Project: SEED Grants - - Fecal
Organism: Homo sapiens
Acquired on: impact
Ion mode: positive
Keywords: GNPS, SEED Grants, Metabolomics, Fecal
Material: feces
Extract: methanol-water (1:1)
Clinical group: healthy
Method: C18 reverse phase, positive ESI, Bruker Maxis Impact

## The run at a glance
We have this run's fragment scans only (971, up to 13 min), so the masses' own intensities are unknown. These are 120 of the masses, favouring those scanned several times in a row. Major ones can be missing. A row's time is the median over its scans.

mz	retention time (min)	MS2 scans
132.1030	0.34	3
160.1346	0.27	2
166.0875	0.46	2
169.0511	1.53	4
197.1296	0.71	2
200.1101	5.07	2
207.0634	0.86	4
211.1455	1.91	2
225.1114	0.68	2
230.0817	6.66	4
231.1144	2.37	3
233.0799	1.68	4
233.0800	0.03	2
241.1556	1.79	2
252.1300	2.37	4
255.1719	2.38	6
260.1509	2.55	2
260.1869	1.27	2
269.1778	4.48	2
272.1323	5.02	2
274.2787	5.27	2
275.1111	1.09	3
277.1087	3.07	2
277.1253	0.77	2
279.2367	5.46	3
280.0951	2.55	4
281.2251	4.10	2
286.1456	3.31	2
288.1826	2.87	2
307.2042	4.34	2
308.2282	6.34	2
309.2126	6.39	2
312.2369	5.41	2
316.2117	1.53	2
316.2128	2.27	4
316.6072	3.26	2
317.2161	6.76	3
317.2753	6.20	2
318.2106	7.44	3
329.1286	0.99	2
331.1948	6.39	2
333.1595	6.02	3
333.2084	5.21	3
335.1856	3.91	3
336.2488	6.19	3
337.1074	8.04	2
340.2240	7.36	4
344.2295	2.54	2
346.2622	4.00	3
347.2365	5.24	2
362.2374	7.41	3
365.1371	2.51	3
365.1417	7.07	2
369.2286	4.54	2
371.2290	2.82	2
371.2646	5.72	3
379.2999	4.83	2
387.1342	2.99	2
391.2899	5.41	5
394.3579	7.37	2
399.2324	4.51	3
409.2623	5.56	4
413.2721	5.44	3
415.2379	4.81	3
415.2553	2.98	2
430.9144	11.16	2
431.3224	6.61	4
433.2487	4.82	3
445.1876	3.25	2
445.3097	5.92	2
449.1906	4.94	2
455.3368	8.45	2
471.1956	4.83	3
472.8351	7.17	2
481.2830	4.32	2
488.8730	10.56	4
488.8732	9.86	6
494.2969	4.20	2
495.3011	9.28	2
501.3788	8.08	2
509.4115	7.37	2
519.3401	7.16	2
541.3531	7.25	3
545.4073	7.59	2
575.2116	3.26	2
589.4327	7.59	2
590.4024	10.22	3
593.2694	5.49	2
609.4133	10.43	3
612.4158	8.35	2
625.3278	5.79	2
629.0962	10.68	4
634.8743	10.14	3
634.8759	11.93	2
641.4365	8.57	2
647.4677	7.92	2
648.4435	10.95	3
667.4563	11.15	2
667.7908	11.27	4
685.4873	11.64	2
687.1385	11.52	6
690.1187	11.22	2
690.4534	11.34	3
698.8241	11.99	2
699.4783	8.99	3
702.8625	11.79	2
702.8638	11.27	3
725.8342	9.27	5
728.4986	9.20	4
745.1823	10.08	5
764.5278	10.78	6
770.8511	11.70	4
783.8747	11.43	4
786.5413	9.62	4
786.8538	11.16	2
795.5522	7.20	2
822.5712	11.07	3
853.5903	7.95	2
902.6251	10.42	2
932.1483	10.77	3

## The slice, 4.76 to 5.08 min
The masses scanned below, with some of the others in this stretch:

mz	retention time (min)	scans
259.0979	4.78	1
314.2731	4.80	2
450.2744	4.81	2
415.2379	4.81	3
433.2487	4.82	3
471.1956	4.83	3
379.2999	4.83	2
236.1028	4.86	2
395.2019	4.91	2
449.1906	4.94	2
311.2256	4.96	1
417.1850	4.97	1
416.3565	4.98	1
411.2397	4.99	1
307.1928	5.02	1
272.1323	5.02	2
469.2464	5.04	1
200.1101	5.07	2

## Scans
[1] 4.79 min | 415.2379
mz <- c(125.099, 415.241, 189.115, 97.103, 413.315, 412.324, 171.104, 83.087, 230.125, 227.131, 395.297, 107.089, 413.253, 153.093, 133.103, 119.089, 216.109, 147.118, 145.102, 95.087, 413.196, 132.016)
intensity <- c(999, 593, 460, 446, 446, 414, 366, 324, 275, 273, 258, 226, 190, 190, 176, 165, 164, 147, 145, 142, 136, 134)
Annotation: Fragments with one fitting formula: 97.103 C7H13+, 95.087 C7H11+, 83.087 C6H11+. Formula: undetermined. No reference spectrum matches.

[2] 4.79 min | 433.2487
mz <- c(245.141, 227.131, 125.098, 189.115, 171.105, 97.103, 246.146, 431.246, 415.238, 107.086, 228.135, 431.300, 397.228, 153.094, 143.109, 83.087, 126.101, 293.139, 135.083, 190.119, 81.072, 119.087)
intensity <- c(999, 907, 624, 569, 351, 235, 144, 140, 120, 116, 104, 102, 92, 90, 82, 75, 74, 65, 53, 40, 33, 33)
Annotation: Mass differences fit H2O to 415.238. Ion formula probably C21H37O9+.

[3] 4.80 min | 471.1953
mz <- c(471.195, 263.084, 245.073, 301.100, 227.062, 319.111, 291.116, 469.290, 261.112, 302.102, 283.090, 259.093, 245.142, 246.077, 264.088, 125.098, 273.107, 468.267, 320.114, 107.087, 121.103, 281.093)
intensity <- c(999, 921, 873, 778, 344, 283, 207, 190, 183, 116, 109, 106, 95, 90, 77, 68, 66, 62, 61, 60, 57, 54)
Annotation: Fragments with one fitting formula: 125.098 C8H13O+, 121.103 C9H13+, 107.087 C8H11+. Ranked ion formulas (unconfirmed): C25H31N2O5S+, score 0.23. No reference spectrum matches.

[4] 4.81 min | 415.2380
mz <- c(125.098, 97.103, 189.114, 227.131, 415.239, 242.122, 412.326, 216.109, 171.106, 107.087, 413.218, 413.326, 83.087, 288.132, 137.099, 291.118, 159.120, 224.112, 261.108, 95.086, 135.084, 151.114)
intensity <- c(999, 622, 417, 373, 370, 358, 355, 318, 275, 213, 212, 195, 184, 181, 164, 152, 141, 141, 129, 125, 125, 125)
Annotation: Ion formula probably C21H35O8+. A better scan would help confirm this.

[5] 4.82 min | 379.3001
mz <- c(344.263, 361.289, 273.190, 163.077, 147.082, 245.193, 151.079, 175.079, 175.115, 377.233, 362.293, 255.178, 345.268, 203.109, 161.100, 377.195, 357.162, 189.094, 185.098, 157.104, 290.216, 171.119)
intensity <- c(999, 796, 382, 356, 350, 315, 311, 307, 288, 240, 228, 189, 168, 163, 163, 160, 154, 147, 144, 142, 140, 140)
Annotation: Mass differences fit H2O to 361.289, H2O + NH3 to 344.263. Assigned product ions: 361.289 C22H37N2O2+, 245.193 C17H25O+, 203.109 C13H15O2+, 189.094 C12H13O2+, 163.077 C10H11O2+, 147.082 C10H11O+. Ion formula probably C22H39N2O3+.

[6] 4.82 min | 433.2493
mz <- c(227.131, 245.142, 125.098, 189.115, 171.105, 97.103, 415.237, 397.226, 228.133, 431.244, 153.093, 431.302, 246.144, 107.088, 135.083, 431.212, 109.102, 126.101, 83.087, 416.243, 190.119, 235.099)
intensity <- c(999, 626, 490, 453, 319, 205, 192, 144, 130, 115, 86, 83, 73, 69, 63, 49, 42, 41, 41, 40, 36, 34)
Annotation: Mass differences fit H2O to 415.237, 2 H2O to 397.226. Ion formula C21H37O9+; adduct and structure open. A better scan would help confirm this. Much of the strong signal is not assigned to this ion.

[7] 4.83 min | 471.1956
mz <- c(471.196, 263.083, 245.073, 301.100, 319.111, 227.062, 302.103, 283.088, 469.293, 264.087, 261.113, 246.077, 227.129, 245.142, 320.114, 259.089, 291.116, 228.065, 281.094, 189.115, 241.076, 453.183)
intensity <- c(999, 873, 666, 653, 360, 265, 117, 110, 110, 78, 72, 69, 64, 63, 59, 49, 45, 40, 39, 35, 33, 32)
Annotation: Ranked ion formulas (unconfirmed): C25H31N2O5S+, score 0.18. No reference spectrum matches.

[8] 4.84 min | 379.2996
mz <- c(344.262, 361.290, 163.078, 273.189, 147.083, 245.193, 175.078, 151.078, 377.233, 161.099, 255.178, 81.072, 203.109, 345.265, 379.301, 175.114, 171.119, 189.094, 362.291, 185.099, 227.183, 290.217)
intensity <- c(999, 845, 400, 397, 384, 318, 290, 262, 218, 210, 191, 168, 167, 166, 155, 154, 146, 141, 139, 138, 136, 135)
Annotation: Mass differences fit H2O to 361.290, H2O + NH3 to 344.262. Fragments: 361.290 C22H37N2O2+, 344.262 C22H34NO2+. Ion formula probably C22H39N2O3+.

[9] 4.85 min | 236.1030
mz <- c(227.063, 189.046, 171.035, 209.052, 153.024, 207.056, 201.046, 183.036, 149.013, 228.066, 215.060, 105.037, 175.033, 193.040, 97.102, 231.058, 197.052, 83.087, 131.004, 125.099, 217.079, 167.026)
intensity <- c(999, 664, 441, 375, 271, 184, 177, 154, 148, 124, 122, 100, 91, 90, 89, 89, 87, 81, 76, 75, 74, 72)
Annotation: Fragments with one fitting formula: 97.102 C7H13+, 83.087 C6H11+. Formula: undetermined. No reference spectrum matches.

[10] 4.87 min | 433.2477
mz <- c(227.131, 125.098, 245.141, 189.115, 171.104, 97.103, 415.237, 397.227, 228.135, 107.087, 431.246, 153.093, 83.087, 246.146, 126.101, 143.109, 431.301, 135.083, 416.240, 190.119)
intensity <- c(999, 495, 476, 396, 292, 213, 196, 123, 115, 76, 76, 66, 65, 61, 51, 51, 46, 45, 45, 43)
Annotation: Probably not a sample metabolite as such: magnesium adduct ion, MgC18H39N3O5S+. Confidence 0.54.

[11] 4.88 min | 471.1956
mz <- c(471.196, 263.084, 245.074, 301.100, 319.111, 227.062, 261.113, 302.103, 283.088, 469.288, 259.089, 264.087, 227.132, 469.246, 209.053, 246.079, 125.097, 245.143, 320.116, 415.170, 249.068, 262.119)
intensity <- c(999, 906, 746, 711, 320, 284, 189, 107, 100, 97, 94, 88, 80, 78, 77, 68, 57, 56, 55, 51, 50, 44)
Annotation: Ranked ion formulas (unconfirmed): C25H31N2O5S+, score 0.08. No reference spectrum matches.

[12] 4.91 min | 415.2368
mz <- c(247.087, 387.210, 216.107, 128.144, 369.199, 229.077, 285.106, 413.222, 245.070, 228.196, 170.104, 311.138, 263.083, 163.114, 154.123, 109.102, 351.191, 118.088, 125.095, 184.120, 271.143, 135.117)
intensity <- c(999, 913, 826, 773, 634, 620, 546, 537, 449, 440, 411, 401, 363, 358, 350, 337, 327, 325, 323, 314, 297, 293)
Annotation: Fragments with one fitting formula: 128.144 C8H18N+, 118.088 C5H12NO2+. Formula: undetermined. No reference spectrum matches.

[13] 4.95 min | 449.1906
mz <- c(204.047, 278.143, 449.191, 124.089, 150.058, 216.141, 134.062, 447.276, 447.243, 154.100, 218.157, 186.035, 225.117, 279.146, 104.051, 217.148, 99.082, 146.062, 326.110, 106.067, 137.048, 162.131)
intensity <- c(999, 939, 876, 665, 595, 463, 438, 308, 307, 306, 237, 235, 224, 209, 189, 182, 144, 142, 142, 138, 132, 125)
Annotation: Fragments with one fitting formula: 99.082 C6H11O+. Formula: undetermined. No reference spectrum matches.

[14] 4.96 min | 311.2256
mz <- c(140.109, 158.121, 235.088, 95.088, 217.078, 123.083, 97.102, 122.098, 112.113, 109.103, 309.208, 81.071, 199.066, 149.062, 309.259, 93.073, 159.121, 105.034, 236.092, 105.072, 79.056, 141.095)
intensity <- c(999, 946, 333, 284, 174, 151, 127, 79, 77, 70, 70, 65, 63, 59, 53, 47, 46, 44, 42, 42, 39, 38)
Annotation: Ion formula probably C18H31O4+. A better scan would help confirm this. Much of the strong signal is not assigned to this ion.

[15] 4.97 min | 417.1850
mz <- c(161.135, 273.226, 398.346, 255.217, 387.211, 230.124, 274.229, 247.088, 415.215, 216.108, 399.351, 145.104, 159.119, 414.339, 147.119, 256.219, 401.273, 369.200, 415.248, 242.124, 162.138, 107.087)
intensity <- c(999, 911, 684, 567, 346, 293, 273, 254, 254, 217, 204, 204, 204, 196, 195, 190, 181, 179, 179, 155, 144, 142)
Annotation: Fragments with one fitting formula: 107.087 C8H11+. Formula: undetermined. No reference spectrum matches.

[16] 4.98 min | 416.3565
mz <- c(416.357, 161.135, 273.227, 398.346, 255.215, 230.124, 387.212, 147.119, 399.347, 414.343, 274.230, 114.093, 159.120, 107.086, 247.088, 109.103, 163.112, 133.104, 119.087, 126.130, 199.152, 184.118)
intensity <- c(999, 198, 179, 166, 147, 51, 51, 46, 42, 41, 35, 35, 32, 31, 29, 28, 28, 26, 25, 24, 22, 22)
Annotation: Mass differences fit H2O to 398.346. Ion formula probably C27H46NO2+. A better scan would help confirm this.

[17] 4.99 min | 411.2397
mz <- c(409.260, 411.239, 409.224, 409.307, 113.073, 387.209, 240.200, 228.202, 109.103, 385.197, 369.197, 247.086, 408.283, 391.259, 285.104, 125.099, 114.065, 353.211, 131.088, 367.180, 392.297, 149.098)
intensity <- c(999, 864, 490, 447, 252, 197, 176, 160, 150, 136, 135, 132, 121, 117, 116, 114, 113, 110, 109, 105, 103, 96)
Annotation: Fragments with one fitting formula: 113.073 C5H9N2O+, 109.103 C8H13+. Formula: undetermined. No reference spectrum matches.

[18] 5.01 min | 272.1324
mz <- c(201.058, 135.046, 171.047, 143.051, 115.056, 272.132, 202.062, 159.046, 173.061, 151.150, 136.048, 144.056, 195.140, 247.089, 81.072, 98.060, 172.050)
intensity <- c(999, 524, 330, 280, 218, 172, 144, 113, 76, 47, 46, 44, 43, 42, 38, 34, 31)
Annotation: Ranked ion formulas (unconfirmed): C13H22NO3S+, score 0.50. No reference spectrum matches.

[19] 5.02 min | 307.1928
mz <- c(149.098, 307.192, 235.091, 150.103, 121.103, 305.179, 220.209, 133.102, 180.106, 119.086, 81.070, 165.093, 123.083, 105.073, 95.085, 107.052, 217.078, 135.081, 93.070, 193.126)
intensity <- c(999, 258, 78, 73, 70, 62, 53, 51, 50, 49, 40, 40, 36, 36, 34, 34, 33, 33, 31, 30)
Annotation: Ion formula probably C18H27O4+. The call may need more than this one scan. Confidence 0.53.

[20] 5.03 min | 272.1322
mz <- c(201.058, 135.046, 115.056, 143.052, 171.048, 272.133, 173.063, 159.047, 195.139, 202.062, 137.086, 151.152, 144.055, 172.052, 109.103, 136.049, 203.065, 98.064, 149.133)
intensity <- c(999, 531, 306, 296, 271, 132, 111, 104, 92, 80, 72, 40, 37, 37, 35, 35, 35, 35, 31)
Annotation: Ranked ion formulas (unconfirmed): C13H22NO3S+, score 0.60. The first would be C13H21NO3S as [M+H]+. If C13H22NO3S+: peaks explained: 201.058 C9H13O3S+, 135.046 C5H11O2S+. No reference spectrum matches.

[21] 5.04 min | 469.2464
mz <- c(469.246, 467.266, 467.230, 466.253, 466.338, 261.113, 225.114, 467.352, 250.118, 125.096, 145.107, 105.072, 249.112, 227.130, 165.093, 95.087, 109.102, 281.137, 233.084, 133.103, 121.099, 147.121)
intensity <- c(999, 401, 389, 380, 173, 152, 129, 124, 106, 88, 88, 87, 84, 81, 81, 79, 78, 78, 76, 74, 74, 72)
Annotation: Ion formula probably C22H38NaO9+. This ion alone may not settle the call.

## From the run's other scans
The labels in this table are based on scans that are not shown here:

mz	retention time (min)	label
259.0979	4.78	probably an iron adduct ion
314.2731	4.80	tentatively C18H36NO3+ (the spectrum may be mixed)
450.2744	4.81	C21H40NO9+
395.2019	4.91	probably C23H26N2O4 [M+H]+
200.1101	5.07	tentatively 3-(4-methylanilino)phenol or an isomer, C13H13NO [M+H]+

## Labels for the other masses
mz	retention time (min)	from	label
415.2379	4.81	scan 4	tentatively C21H35O8+
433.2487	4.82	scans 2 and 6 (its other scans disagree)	tentatively C21H37O9+
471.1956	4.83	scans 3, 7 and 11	not assigned
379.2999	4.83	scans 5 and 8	tentatively C22H39N2O3+
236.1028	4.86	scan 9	not assigned
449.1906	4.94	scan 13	not assigned
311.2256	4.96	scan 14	tentatively C18H31O4+ (the spectrum may be mixed)
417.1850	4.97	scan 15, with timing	probably [M+Na]+ of the molecule that gives 395.2019 (C23H26N2O4)
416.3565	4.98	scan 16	tentatively C27H46NO2+
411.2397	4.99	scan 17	not assigned
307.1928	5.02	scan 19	tentatively C18H27O4+
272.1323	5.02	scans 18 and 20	not assigned
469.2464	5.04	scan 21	tentatively C22H38NaO9+

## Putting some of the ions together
- At 4.91 min, 2 masses probably come from one molecule, C23H26N2O4: 395.2019 [M+H]+ and 417.1850 [M+Na]+.